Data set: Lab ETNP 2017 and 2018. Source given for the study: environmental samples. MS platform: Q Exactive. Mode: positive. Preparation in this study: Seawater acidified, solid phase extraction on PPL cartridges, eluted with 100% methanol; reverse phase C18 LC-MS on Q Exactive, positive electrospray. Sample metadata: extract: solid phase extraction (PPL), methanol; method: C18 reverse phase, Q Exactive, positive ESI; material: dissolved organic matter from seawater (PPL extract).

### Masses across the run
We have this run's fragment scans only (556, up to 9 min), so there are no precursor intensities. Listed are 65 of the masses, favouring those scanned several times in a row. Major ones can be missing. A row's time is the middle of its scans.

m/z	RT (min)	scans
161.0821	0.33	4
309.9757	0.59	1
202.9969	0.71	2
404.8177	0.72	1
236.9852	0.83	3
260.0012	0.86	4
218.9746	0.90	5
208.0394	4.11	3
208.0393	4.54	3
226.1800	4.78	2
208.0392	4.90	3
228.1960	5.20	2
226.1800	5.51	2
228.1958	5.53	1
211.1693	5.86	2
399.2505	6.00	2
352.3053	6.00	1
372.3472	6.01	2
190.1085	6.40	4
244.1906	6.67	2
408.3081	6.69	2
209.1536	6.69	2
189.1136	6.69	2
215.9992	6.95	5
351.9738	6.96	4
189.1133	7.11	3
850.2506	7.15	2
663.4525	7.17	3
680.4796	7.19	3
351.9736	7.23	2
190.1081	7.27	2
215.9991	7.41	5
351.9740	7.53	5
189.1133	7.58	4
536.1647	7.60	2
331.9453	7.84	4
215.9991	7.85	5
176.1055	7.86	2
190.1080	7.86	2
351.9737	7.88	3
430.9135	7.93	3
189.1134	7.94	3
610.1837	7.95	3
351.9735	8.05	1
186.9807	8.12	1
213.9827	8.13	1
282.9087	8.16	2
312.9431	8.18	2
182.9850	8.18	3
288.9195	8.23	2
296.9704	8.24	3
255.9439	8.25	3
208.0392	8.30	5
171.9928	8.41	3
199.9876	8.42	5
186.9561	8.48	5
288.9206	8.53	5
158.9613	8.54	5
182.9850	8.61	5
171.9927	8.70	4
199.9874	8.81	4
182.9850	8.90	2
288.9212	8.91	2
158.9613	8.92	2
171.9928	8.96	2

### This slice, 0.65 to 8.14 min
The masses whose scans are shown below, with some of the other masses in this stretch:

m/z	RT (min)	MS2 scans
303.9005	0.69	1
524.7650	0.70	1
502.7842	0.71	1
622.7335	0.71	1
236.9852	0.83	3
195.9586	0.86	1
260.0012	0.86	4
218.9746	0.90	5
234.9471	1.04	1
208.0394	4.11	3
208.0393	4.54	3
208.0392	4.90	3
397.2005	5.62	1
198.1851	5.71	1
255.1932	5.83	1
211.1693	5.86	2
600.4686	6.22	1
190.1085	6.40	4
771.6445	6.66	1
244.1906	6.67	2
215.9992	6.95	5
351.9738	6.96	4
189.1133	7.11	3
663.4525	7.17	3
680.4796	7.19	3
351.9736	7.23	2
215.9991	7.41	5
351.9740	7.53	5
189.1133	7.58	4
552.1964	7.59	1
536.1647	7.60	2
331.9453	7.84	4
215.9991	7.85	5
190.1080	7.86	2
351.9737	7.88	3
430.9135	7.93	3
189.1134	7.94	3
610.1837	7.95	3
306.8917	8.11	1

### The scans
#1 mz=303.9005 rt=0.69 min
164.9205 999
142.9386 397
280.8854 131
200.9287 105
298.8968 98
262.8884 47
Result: Reads as inorganic or metal-containing ion. Estimated probability 0.80.

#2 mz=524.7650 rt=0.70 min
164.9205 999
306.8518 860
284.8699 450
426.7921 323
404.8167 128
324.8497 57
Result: Reads as inorganic or metal-containing ion. Estimated probability 0.80.

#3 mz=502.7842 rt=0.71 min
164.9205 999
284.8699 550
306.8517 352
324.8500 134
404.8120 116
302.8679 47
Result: Reads as inorganic or metal-containing ion. Estimated probability 0.80.

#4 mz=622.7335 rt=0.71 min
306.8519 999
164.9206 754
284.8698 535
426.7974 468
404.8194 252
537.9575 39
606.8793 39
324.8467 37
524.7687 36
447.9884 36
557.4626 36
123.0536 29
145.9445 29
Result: Reads as inorganic or metal-containing ion. Estimated probability 0.80.

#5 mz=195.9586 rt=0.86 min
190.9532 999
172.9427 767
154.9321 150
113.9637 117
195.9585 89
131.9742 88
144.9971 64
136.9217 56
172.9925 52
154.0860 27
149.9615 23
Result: Reads as inorganic or metal-containing ion. Estimated probability 0.80.

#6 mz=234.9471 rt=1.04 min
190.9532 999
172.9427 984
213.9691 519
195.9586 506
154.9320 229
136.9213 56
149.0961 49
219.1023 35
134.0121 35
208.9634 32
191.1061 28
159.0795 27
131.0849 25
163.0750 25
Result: Reads as inorganic or metal-containing ion. Estimated probability 0.65.

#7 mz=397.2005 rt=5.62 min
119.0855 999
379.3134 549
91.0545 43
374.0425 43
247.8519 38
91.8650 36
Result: Best ion formula, uncertain: C24H29O5+. Estimated probability 0.71.

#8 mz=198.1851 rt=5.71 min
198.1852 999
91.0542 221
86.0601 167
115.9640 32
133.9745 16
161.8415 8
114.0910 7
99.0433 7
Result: [M+H]+ of C12H23NO; best candidate, uncertain: N-Octyl-2-pyrrolidone, CCCCCCCCN1CCCC1=O. Estimated probability 0.68.
Candidates for C12H23NO [M+H]+, with the chance of each:
- 68% N-Octyl-2-pyrrolidone, CCCCCCCCN1CCCC1=O
- 4% N-octylbut-2-enamide, CC=CC(=O)NCCCCCCCC
- 28% none of these

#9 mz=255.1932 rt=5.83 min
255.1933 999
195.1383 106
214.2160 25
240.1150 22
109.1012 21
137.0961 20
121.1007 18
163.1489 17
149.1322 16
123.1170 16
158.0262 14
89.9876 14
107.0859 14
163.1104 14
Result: Composition C13H28NaO3+; not identified further. This ion alone may not settle the call.

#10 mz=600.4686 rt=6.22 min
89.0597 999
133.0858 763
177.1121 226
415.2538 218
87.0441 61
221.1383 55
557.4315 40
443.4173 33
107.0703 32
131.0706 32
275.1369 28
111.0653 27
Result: [M+NH4]+ of C30H62O10; probably Polidocanol, CCCCCCCCCCCCOCCOCCOCCOCCOCCOCCOCCOCCOCCO or a near isomer. Estimated probability 0.86. Likely class: Organooxygen compounds.

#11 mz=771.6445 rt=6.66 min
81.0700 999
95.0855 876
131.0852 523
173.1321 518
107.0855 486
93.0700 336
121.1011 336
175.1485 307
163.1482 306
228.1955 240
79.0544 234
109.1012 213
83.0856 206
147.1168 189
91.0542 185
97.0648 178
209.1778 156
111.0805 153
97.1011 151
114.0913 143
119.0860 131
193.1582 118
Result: Best ion formula, uncertain: C44H87N2O8+. This ion alone may not settle the call. Estimated probability 0.56.

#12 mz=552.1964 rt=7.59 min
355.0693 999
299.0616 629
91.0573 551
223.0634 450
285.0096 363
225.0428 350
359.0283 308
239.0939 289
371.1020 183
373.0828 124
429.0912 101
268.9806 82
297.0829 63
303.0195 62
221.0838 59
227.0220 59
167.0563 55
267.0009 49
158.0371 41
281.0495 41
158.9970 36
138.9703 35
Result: Reads as siloxane background ion. Estimated probability 0.95.

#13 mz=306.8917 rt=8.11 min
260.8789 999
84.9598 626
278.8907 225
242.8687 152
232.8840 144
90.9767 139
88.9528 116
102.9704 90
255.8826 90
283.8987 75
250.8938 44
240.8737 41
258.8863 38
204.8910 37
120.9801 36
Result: Reads as inorganic or metal-containing ion. Estimated probability 0.80.

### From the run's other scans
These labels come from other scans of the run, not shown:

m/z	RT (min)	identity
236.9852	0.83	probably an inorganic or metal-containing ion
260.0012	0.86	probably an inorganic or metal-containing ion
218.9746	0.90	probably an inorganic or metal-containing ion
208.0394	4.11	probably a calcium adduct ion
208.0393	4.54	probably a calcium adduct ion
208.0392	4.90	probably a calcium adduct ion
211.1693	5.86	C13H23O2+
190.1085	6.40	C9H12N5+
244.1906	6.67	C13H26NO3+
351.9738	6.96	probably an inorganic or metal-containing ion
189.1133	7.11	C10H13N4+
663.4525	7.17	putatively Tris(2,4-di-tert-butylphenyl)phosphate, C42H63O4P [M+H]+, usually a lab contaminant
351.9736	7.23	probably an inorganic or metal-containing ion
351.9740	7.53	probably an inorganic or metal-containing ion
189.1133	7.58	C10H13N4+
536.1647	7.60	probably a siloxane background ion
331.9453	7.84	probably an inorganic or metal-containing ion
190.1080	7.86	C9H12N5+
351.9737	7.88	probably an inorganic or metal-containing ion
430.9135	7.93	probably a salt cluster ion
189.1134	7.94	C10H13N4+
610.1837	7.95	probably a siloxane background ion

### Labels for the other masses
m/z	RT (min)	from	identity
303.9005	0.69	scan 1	probably an inorganic or metal-containing ion
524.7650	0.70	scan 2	probably an inorganic or metal-containing ion
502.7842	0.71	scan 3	probably an inorganic or metal-containing ion
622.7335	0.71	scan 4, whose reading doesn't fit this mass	not assigned
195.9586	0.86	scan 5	probably an inorganic or metal-containing ion
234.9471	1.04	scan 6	probably an inorganic or metal-containing ion
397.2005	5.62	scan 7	tentatively C24H29O5+
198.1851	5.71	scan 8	tentatively N-Octyl-2-pyrrolidone, C12H23NO [M+H]+, usually a lab contaminant
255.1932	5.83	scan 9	probably C13H28NaO3+
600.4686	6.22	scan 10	likely Polidocanol or an isomer, C30H62O10 [M+NH4]+, usually a lab contaminant
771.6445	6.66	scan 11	tentatively C44H87N2O8+
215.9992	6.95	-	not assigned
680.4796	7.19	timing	probably [M+NH4]+ of the molecule that gives 663.4525 (putatively Tris(2,4-di-tert-butylphenyl)phosphate), usually a lab contaminant
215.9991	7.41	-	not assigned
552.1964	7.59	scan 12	probably a siloxane background ion
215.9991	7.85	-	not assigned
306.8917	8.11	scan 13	probably an inorganic or metal-containing ion

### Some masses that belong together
- At 7.17 min, 2 masses probably come from one molecule, putatively Tris(2,4-di-tert-butylphenyl)phosphate (C42H63O4P), usually a lab contaminant: 663.4525 [M+H]+ and 680.4796 [M+NH4]+.